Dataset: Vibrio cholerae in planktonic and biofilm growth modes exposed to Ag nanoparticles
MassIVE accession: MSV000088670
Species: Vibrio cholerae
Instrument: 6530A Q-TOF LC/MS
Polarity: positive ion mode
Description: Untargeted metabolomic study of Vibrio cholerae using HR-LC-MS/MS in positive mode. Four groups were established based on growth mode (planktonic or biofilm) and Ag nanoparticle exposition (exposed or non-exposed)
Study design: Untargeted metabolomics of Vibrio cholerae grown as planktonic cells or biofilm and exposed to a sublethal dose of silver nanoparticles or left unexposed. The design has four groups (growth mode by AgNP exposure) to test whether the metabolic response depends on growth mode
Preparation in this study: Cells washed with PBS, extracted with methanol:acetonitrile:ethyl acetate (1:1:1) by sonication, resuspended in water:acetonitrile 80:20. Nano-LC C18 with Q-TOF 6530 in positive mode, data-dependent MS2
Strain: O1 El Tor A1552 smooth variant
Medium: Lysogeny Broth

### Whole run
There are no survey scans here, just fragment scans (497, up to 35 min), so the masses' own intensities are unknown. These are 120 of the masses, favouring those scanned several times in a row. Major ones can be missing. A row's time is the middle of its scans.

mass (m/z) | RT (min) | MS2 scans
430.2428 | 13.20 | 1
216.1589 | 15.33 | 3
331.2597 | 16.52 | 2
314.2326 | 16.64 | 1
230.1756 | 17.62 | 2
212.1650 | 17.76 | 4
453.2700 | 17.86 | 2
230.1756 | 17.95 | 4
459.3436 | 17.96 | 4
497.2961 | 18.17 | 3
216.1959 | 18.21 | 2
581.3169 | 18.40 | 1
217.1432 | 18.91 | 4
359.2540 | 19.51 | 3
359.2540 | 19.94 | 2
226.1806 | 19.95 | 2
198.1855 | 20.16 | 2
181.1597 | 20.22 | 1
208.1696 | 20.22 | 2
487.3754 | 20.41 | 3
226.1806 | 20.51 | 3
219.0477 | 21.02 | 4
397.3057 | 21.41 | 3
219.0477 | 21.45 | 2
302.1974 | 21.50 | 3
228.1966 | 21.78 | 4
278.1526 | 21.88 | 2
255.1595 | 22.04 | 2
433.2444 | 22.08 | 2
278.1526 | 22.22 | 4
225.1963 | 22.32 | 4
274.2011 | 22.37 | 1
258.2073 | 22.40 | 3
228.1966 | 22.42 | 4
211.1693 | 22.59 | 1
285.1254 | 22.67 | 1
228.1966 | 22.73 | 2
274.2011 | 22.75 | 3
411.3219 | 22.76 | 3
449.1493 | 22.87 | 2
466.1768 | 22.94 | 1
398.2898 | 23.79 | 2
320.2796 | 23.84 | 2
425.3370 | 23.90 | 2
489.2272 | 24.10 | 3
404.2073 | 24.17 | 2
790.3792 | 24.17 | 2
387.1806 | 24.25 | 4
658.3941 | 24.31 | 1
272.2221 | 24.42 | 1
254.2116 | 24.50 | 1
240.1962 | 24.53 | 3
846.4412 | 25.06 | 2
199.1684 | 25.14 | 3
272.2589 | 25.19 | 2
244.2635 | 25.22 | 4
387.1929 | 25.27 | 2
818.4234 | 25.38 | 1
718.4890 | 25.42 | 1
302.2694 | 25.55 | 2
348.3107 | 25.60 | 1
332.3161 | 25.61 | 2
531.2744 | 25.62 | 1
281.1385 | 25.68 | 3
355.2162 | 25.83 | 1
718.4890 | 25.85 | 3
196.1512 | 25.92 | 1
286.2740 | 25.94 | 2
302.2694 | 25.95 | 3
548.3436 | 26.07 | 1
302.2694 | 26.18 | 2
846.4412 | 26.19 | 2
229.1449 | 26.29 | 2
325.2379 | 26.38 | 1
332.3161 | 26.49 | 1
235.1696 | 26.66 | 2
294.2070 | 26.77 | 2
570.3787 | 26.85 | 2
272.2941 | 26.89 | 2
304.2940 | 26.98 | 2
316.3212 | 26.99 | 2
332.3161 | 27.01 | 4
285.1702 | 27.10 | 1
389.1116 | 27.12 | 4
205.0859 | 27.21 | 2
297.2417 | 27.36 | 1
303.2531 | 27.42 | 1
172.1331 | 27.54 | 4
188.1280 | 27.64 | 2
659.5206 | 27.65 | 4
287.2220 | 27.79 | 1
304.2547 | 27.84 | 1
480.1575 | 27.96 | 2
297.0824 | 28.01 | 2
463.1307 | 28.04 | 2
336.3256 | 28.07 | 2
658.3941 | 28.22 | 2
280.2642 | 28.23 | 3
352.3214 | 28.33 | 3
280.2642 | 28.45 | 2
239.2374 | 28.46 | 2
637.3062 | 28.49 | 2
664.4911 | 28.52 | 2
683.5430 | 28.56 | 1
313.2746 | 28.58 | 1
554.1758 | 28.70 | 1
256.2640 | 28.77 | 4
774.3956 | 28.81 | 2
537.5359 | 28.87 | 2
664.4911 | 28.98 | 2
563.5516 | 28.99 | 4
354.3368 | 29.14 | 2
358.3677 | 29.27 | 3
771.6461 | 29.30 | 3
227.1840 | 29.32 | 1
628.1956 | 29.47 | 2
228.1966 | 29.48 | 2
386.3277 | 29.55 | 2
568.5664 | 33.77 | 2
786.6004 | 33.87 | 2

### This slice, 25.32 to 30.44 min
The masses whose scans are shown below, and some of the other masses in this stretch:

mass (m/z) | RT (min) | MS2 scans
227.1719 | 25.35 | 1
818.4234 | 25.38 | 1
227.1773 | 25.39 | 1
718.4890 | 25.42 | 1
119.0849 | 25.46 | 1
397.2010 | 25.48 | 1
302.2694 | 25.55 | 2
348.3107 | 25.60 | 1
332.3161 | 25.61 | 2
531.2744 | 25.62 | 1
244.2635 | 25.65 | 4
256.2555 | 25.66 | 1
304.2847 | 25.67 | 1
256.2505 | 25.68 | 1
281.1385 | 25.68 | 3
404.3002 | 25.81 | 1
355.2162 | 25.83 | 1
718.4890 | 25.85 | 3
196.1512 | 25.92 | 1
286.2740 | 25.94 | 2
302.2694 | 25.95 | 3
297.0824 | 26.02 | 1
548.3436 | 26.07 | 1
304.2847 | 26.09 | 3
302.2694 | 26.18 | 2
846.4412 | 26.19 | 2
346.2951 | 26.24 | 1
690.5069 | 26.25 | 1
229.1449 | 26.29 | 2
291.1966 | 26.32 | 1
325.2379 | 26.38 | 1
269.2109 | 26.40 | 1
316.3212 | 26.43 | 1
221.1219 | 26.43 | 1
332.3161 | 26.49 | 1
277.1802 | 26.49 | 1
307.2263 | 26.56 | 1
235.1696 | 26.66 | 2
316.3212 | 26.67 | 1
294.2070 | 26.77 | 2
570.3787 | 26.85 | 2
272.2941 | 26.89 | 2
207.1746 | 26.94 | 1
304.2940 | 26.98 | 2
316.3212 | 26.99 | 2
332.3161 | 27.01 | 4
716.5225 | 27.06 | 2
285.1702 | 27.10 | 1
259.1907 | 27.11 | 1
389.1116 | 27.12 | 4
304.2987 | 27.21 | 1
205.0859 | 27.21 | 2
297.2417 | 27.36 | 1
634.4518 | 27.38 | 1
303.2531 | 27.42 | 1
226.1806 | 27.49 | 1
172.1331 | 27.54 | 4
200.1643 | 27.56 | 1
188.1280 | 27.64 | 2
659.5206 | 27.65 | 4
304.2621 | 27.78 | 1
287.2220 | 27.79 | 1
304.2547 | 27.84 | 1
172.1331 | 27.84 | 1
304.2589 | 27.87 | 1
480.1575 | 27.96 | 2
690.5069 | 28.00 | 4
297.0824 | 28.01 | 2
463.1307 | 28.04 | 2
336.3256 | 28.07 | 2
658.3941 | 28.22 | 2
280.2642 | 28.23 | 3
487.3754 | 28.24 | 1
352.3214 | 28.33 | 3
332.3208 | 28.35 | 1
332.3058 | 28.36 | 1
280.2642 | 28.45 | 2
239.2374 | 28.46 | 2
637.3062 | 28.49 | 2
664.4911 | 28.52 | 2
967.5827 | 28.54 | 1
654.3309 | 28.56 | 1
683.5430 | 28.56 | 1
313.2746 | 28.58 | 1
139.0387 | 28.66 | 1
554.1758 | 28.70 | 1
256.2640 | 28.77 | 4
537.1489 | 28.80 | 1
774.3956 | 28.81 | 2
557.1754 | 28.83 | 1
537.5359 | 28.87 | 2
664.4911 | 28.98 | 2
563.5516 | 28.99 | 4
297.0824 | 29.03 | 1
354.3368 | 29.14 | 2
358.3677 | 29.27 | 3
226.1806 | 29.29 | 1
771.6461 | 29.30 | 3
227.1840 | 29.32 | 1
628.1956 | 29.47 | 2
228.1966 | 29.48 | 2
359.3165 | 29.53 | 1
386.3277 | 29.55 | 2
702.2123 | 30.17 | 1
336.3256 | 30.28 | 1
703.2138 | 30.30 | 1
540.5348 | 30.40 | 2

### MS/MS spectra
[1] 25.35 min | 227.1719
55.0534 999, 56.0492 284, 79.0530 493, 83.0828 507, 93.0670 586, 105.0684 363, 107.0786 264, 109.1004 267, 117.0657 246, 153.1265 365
Not annotated.

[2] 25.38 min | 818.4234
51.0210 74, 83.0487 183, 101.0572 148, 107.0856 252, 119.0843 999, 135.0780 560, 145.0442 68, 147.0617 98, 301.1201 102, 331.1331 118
Tentative composition C46H56N7O7+.
Assigned peaks: 83.0487: C5H7O+; 107.0856: C8H11+; 119.0843: C9H11+

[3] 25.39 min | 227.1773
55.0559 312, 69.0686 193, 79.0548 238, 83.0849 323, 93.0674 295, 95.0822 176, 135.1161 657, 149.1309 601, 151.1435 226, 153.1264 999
By mass alone: 83.0849 C6H11+, 79.0548 C6H7+, 69.0686 C5H9+. Candidate ion formulas, none certain: C12H23N2O2+, score 0.48.

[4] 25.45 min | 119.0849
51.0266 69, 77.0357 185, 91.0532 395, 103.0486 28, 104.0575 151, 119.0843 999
The ion is C9H11+.

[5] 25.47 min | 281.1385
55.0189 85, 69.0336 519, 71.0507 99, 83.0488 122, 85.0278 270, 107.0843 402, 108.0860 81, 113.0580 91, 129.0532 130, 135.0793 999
The ion is C15H21O5+.
Possible structures for C15H22O6 [M+H-H2O]+ (probability): Cc1ccc(C2OC(CO)C(O)C(C(O)CO)O2)cc1C, p=0.27; Cc1ccc(C2OCC(O)C(C(O)C(O)CO)O2)cc1C, p=0.09; Cc1ccc(C2OCC(O)C(C(O)C(O)CO)O2)c(C)c1, p=0.07; not listed, p=0.57
Assigned peaks: 55.0189: C3H3O+; 69.0336: C4H5O+; 83.0488: C5H7O+; 85.0278: C4H5O2+; 107.0843: C8H11+; 113.0580: C6H9O2+; 129.0532: C6H9O3+; 135.0793: C9H11O+

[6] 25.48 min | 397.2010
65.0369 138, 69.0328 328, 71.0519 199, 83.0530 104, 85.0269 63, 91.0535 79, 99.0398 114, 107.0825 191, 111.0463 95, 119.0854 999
The ion is C24H29O5+. This scan alone may not settle the call.
Possible structures for C24H30O6 [M+H-H2O]+ (probability): Dimethyldibenzylidene sorbitol, Cc1ccc(C2OC3COC(c4ccc(C)c(C)c4)OC3C(C(O)CO)O2)cc1C, p=0.17; Cc1ccc(C)c(C2OC3COC(c4cc(C)ccc4C)OC3C(C(O)CO)O2)c1, p=0.06; not listed, p=0.77
Assigned peaks: 65.0369: C5H5+; 69.0328: C4H5O+; 85.0269: C4H5O2+; 91.0535: C7H7+; 119.0854: C9H11+

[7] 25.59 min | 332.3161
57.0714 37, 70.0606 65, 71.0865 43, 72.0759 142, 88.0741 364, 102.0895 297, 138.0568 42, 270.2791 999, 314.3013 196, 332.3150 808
Likely formula C19H41NO3 ([M+H]+, ion C19H42NO3+). Likely class: Organonitrogen compounds.
Possible structures for C19H41NO3 [M+H]+ (probability): CCCCCCCCCCCCCN(CCO)CCOCCO (in silico), p=0.20; not listed, p=0.80
Assigned peaks: 71.0865: C5H11+; 88.0741: C4H10NO+; 102.0895: C5H12NO+; 270.2791: C17H36NO+ loss of C2H6O2; 314.3013: C19H40NO2+ loss of H2O; 332.3150: C19H42NO3+ precursor

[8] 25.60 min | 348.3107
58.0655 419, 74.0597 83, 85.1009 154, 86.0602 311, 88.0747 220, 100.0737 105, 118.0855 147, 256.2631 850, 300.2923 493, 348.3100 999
The ion is C19H42NO4+.
Assigned peaks: 58.0655: C3H8N+; 74.0597: C3H8NO+; 85.1009: C6H13+; 86.0602: C4H8NO+; 88.0747: C4H10NO+; 118.0855: C5H12NO2+; 256.2631: C16H34NO+ loss of C3H8O3; 348.3100: C19H42NO4+ precursor

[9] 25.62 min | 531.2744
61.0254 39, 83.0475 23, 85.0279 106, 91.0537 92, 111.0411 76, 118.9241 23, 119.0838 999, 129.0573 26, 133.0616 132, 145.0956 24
Candidate ion formulas, none certain: C29H40KN4O3+, score 0.67. If right, neutral C29H40N4O3, [M+K]+. Under C29H40KN4O3+: assigned ions: 133.0616 C4H9N2O3+, 119.0838 C9H11+, 91.0537 C7H7+, 85.0279 C4H5O2+.

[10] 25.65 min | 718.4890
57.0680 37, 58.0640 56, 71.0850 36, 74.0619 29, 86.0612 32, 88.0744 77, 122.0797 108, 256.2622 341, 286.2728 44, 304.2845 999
By mass alone: 122.0797 C4H12NO3+, 88.0744 C4H10NO+, 58.0640 C3H8N+. Candidate ion formulas, none certain: C41H68NO9+, score 0.20.

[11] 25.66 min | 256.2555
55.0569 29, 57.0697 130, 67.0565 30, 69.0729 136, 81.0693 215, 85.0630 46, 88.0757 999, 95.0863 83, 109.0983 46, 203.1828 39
Unknown.

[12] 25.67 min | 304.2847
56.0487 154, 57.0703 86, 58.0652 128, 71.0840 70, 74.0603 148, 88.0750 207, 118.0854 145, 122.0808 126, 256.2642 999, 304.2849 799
The ion is C17H38NO3+. Likely class: Organonitrogen compounds.
Assigned peaks: 56.0487: C3H6N+; 57.0703: C4H9+; 58.0652: C3H8N+; 71.0840: C5H11+; 74.0603: C3H8NO+; 88.0750: C4H10NO+; 118.0854: C5H12NO2+; 122.0808: C4H12NO3+; 256.2642: C16H34NO+ loss of CH4O2; 304.2849: C17H38NO3+ precursor

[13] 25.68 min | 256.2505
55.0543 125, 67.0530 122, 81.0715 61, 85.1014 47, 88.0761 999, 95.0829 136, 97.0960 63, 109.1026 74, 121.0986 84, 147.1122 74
By mass alone: 55.0543 C4H7+.

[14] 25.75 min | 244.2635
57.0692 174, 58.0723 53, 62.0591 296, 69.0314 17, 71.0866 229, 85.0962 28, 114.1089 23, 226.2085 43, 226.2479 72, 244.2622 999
Likely formula C15H33NO ([M+H]+, ion C15H34NO+).
Possible structures for C15H33NO [M+H]+ (probability): 2-(tridecan-2-ylamino)ethanol, CCCCCCCCCCCC(C)NCCO, p=0.15; not listed, p=0.85
Assigned peaks: 57.0692: C4H9+; 62.0591: C2H8NO+; 71.0866: C5H11+; 244.2622: C15H34NO+ precursor

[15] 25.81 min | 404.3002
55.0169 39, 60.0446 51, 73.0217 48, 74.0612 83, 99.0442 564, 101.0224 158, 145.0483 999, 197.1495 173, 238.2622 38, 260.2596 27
Tentative composition C21H42NO6+.
Assigned peaks: 60.0446: C2H6NO+; 74.0612: C3H8NO+; 99.0442: C5H7O2+; 101.0224: C4H5O3+; 145.0483: C6H9O4+

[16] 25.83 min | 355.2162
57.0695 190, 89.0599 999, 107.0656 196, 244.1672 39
[M+H]+ of C16H34O6S; probably 2-(2-dodecoxyethoxy)ethyl hydrogen sulfate, CCCCCCCCCCCCOCCOCCOS(=O)(=O)O or a near isomer.
Assigned peaks: 57.0695: C4H9+; 89.0599: C4H9O2+

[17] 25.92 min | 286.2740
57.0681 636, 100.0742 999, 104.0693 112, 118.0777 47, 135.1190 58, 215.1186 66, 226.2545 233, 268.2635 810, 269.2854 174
Likely formula C17H35NO2 ([M+H]+, ion C17H36NO2+).
Assigned peaks: 100.0742: C5H10NO+; 104.0693: C4H10NO2+; 268.2635: C17H34NO+ loss of H2O

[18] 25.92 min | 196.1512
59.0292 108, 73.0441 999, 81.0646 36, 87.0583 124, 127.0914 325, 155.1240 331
Likely siloxane background ion.

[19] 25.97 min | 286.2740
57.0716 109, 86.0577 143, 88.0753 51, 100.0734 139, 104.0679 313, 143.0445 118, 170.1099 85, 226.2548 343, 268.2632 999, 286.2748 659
Tentative composition C17H36NO2+. This scan alone may not settle the call.

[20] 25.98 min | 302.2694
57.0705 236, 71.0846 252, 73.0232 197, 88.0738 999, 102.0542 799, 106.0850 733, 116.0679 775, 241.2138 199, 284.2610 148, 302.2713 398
The ion is C17H36NO3+. This scan alone may not settle the call.

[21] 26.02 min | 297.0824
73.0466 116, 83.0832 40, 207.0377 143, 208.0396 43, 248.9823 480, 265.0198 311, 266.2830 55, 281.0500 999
Likely siloxane background ion.

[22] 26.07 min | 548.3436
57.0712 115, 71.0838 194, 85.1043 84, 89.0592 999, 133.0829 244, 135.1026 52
By mass alone: 89.0592 C4H9O2+, 71.0838 C5H11+.

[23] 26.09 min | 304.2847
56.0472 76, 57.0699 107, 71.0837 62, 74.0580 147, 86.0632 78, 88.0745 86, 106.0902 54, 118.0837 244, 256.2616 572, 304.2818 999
Tentatively N,N-bis(2-hydroxyethyl)tridecan-1-amine oxide, CCCCCCCCCCCCC[N+]([O-])(CCO)CCO or a related isomer (C17H37NO3, [M+H]+). This scan alone may not settle the call.
Assigned peaks: 57.0699: C4H9+; 88.0745: C4H10NO+; 256.2616: C16H34NO+ loss of CH4O2; 304.2818: C17H38NO3+ precursor

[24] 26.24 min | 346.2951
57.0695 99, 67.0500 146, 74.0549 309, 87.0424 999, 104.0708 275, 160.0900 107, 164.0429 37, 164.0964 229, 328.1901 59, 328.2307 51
Tentative composition C19H40NO4+.
Assigned peaks: 57.0695: C4H9+; 87.0424: C4H7O2+; 104.0708: C4H10NO2+

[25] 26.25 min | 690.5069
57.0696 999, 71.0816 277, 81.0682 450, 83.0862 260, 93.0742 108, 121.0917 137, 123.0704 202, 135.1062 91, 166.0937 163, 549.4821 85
Tentative composition C37H73NO8P+. Likely class: Glycerophospholipids.
Assigned peaks: 57.0696: C4H9+; 81.0682: C6H9+; 83.0862: C6H11+; 549.4821: C35H65O4+

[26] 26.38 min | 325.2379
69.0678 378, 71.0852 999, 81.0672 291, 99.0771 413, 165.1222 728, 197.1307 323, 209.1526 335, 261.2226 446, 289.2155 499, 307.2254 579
The ion is C19H33O4+.
Assigned peaks: 71.0852: C5H11+; 209.1526: C13H21O2+; 261.2226: C18H29O+ loss of CH2O2 + H2O; 289.2155: C19H29O2+ loss of 2 H2O; 307.2254: C19H31O3+ loss of H2O

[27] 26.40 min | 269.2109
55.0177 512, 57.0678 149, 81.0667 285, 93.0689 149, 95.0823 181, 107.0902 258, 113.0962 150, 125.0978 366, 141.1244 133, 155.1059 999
By mass alone: 55.0177 C3H3O+.

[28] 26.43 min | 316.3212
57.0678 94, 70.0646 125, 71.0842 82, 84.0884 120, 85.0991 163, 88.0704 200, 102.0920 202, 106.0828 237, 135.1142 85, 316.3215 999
Tentative composition C19H42NO2+. This scan alone may not settle the call.

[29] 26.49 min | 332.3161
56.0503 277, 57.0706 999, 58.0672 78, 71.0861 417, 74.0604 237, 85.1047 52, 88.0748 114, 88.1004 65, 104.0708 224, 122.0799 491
Candidate ion formulas, none certain: C19H42NO3+, score 0.72. Under C19H42NO3+: fragment formulas: 122.0799 C4H12NO3+, 104.0708 C4H10NO2+, 88.0748 C4H10NO+, 74.0604 C3H8NO+, 71.0861 C5H11+, 57.0706 C4H9+, 56.0503 C3H6N+.

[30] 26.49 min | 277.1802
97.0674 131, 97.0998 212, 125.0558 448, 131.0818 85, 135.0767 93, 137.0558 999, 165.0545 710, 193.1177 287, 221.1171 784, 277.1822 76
The ion is C17H25O3+. This scan alone may not settle the call. Some main peaks are unassigned, so the spectrum may be mixed.

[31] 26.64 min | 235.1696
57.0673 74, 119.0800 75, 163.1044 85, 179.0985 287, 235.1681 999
The ion is C15H23O2+. This scan alone may not settle the call.

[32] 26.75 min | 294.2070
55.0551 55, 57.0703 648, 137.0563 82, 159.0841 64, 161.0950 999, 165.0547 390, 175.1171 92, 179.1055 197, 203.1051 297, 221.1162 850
The ion is C17H28NO3+.
Assigned peaks: 55.0551: C4H7+; 57.0703: C4H9+; 161.0950: C11H13O+; 165.0547: C9H9O3+; 179.1055: C11H15O2+; 221.1162: C13H17O3+ loss of C4H11N

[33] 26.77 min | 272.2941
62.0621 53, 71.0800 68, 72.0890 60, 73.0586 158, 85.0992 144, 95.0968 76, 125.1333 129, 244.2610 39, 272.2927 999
The ion is C17H38NO+. This scan alone may not settle the call.

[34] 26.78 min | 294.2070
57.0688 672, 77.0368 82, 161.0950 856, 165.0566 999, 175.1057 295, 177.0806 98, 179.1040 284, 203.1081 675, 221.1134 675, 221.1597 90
Tentative composition C17H28NO3+. This ion alone may not settle the call. Some main peaks are unassigned, so the spectrum may be mixed.

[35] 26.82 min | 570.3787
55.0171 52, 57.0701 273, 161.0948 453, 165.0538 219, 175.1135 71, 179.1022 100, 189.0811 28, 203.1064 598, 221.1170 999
By mass alone: 57.0701 C4H9+, 55.0171 C3H3O+.

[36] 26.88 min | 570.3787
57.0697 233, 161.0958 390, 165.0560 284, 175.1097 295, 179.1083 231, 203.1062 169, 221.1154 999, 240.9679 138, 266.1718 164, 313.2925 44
Tentative composition C34H52NO6+. This ion alone may not settle the call.
Assigned peaks: 57.0697: C4H9+; 161.0958: C11H13O+; 175.1097: C12H15O+; 203.1062: C13H15O2+; 221.1154: C13H17O3+

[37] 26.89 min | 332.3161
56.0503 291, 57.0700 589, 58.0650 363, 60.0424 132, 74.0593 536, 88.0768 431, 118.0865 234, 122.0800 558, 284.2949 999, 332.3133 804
Tentative composition C19H42NO3+. This scan alone may not settle the call.
Assigned peaks: 56.0503: C3H6N+; 57.0700: C4H9+; 58.0650: C3H8N+; 74.0593: C3H8NO+; 88.0768: C4H10NO+; 118.0865: C5H12NO2+; 122.0800: C4H12NO3+; 284.2949: C18H38NO+ loss of CH4O2; 332.3133: C19H42NO3+ precursor

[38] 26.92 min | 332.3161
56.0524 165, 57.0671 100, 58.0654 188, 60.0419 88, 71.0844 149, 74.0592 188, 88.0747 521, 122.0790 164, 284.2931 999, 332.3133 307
Tentative composition C19H42NO3+. This scan alone may not settle the call.
Assigned peaks: 58.0654: C3H8N+; 71.0844: C5H11+; 74.0592: C3H8NO+; 88.0747: C4H10NO+; 284.2931: C18H38NO+ loss of CH4O2; 332.3133: C19H42NO3+ precursor

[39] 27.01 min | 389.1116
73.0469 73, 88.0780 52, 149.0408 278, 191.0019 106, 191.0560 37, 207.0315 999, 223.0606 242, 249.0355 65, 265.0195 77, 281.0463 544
Likely siloxane background ion.

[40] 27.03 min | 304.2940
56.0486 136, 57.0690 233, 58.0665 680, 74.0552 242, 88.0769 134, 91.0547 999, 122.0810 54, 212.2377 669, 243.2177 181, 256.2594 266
By mass alone: 91.0547 C7H7+, 57.0690 C4H9+, 56.0486 C3H6N+.

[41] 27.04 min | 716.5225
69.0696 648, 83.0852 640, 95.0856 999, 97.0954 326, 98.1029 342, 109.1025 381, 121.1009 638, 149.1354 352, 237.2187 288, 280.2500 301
Likely formula C39H71O8P ([M+NH4]+, ion C39H75NO8P+). Likely class: Glycerophospholipids.
Assigned peaks: 69.0696: C5H9+; 83.0852: C6H11+; 95.0856: C7H11+; 121.1009: C9H13+; 237.2187: C16H29O+

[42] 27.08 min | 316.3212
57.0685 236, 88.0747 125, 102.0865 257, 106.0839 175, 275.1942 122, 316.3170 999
Likely formula C19H41NO2 ([M+H]+, ion C19H42NO2+).

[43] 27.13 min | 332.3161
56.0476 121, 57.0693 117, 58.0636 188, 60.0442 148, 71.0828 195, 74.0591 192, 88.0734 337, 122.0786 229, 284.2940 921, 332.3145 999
The ion is C19H42NO3+. This scan alone may not settle the call.
Assigned peaks: 57.0693: C4H9+; 58.0636: C3H8N+; 60.0442: C2H6NO+; 74.0591: C3H8NO+; 284.2940: C18H38NO+ loss of CH4O2; 332.3145: C19H42NO3+ precursor

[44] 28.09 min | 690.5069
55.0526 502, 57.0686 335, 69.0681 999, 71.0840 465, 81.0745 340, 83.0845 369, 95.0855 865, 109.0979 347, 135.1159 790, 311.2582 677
Likely formula C37H72NO8P ([M+H]+, ion C37H73NO8P+). Likely class: Glycerophospholipids.
Assigned peaks: 55.0526: C4H7+; 57.0686: C4H9+; 69.0681: C5H9+; 71.0840: C5H11+; 83.0845: C6H11+; 95.0855: C7H11+; 135.1159: C10H15+; 311.2582: C19H35O3+

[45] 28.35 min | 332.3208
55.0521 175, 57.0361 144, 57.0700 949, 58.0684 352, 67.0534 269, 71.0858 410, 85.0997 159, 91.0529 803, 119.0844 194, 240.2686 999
By mass alone: 85.0997 C6H13+, 71.0858 C5H11+, 57.0700 C4H9+.

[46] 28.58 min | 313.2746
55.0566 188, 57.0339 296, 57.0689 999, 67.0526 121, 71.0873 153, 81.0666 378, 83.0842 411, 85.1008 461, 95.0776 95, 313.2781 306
Likely the lipid MG 16:0 (C19H38O4, [M+H-H2O]+).
Assigned peaks: 57.0339: C3H5O+; 57.0689: C4H9+; 67.0526: C5H7+; 83.0842: C6H11+; 85.1008: C6H13+

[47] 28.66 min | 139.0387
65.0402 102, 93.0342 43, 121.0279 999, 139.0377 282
Tentatively Salicylic acid, O=C(O)c1ccccc1O (C7H6O3, [M+H]+).
Possible structures for C7H6O3 [M+H]+ (probability): Salicylic acid, O=C(O)c1ccccc1O, p=0.56; 4-oxocyclohexa-1,5-diene-1-carboxylic acid, O=C1C=CC(C(=O)O)=CC1, p=0.04; not listed, p=0.40
Assigned peaks: 93.0342: C6H5O+ loss of CH2O2; 121.0279: C7H5O2+ loss of H2O; 139.0377: C7H7O3+ precursor

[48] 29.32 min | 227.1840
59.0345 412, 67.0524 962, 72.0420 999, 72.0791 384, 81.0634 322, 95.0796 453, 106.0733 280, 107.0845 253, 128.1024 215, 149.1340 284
Tentative composition C13H24NO2+. What was isolated is the M+1 isotope of that ion.

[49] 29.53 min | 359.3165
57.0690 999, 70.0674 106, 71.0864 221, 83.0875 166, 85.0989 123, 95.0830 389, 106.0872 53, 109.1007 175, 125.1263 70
Likely the lipid MG 18:0 (C21H42O4, [M+H]+). This scan alone may not settle the call.
Assigned peaks: 57.0690: C4H9+; 71.0864: C5H11+; 109.1007: C8H13+

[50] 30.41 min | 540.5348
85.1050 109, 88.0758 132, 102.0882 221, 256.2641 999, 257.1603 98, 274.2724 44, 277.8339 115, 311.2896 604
Likely formula C34H69NO3 ([M+H]+, ion C34H70NO3+). Likely class: Fatty Acyls. This scan alone may not settle the call.
Possible structures for C34H69NO3 [M+H]+ (probability): 2-[dodecyl(2-hydroxyethyl)amino]ethyl octadecanoate, CCCCCCCCCCCCCCCCCC(=O)OCCN(CCO)CCCCCCCCCCCC, p=0.35; not listed, p=0.65
Assigned peaks: 88.0758: C4H10NO+; 256.2641: C16H34NO+; 274.2724: C16H36NO2+

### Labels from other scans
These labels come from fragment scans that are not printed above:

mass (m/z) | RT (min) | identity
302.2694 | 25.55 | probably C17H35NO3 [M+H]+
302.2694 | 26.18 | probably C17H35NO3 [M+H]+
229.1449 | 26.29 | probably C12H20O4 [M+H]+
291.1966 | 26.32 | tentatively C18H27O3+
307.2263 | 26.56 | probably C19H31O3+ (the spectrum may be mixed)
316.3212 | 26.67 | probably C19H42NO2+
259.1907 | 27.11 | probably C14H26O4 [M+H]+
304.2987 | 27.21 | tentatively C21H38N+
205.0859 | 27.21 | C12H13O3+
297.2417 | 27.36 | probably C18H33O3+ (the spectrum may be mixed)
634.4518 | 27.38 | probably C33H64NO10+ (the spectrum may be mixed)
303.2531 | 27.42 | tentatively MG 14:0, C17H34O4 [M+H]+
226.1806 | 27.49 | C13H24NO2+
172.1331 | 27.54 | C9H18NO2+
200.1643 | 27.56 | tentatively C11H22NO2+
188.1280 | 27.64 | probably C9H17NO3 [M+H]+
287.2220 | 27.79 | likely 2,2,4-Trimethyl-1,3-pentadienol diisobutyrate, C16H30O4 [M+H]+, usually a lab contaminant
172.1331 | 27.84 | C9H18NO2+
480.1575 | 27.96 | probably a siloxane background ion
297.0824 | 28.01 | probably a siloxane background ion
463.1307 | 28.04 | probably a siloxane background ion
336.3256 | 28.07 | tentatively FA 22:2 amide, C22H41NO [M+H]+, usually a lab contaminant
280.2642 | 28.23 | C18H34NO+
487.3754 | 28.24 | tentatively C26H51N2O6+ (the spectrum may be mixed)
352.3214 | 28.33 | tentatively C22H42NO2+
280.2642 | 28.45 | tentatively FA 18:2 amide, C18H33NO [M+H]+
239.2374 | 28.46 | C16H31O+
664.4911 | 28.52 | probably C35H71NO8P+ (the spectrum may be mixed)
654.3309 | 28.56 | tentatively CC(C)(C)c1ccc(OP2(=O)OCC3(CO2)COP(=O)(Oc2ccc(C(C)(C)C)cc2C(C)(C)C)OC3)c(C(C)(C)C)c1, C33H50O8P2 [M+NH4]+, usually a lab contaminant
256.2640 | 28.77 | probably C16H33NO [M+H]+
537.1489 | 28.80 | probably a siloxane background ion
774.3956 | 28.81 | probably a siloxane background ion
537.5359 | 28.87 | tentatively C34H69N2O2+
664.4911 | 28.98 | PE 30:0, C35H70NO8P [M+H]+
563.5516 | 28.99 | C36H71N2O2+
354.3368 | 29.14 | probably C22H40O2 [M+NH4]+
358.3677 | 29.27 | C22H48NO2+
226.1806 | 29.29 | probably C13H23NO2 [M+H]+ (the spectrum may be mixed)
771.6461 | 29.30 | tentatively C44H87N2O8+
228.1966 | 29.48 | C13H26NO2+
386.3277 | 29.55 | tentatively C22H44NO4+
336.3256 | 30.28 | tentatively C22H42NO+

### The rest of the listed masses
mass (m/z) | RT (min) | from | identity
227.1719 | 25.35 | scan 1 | unknown
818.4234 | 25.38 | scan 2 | tentatively C46H56N7O7+
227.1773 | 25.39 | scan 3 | unknown
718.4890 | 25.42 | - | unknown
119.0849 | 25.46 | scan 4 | probably C9H11+
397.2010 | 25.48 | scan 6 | probably C24H29O5+
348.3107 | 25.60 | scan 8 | C19H42NO4+
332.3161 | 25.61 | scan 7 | probably C19H41NO3 [M+H]+
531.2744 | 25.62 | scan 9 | unknown
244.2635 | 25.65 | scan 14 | probably C15H33NO [M+H]+
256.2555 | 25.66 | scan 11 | unknown
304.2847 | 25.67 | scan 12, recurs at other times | C17H38NO3+ (perhaps background, or a peak's tail)
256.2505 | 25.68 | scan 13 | unknown
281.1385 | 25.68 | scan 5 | C15H21O5+
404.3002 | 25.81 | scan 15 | tentatively C21H42NO6+
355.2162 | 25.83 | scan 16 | likely 2-(2-dodecoxyethoxy)ethyl hydrogen sulfate or an isomer, C16H34O6S [M+H]+, usually a lab contaminant
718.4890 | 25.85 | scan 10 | unknown
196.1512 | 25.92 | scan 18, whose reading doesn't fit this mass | unknown
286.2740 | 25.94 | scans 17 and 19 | probably C17H35NO2 [M+H]+
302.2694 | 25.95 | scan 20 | probably C17H36NO3+
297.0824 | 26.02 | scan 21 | probably a siloxane background ion
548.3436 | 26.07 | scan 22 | unknown
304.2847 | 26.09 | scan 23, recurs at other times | tentatively N,N-bis(2-hydroxyethyl)tridecan-1-amine oxide or an isomer, C17H37NO3 [M+H]+, usually a lab contaminant (perhaps background, or a peak's tail)
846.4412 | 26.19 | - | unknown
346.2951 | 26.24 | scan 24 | tentatively C19H40NO4+
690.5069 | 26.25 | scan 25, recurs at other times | tentatively C37H73NO8P+ (perhaps background, or a peak's tail)
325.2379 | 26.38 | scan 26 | C19H33O4+
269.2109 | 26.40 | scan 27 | unknown
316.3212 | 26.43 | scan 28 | tentatively C19H42NO2+
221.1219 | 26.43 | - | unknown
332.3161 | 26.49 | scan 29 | unknown
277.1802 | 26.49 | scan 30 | probably C17H25O3+ (the spectrum may be mixed)
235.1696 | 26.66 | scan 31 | probably C15H23O2+
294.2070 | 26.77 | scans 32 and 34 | C17H28NO3+
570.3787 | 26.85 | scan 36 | tentatively C34H52NO6+
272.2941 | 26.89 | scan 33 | probably C17H38NO+
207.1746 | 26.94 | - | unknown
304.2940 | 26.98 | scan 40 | unknown
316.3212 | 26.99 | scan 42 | probably C19H41NO2 [M+H]+
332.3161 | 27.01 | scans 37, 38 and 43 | tentatively C19H42NO3+
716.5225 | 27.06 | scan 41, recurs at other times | probably C39H71O8P [M+NH4]+ (perhaps background, or a peak's tail)
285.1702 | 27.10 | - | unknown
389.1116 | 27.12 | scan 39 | probably a siloxane background ion
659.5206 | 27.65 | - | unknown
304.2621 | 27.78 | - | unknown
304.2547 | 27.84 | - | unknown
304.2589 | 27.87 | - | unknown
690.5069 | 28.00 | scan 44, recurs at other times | probably C37H72NO8P [M+H]+ (perhaps background, or a peak's tail)
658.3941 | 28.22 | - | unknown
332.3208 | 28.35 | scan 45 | unknown
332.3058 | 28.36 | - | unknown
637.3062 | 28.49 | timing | probably [M+H]+ of the molecule that gives 654.3309 (C33H50O8P2), usually a lab contaminant
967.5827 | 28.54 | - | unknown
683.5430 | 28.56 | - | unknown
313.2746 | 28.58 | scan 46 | likely MG 16:0, C19H38O4 [M+H-H2O]+
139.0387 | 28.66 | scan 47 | tentatively Salicylic acid, C7H6O3 [M+H]+
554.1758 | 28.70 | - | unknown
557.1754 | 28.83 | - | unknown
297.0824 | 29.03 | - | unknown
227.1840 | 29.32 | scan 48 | perhaps an isotope peak of C13H24NO2+
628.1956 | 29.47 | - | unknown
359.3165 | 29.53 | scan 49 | likely MG 18:0, C21H42O4 [M+H]+
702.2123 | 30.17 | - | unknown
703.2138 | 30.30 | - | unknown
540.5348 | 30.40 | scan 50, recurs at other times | probably C34H69NO3 [M+H]+ (perhaps background, or a peak's tail)

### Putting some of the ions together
- At 28.56 min, 2 masses probably come from one molecule, tentatively CC(C)(C)c1ccc(OP2(=O)OCC3(CO2)COP(=O)(Oc2ccc(C(C)(C)C)cc2C(C)(C)C)OC3)c(C(C)(C)C)c1 (C33H50O8P2), usually a lab contaminant: 654.3309 [M+NH4]+ and 637.3062 [M+H]+.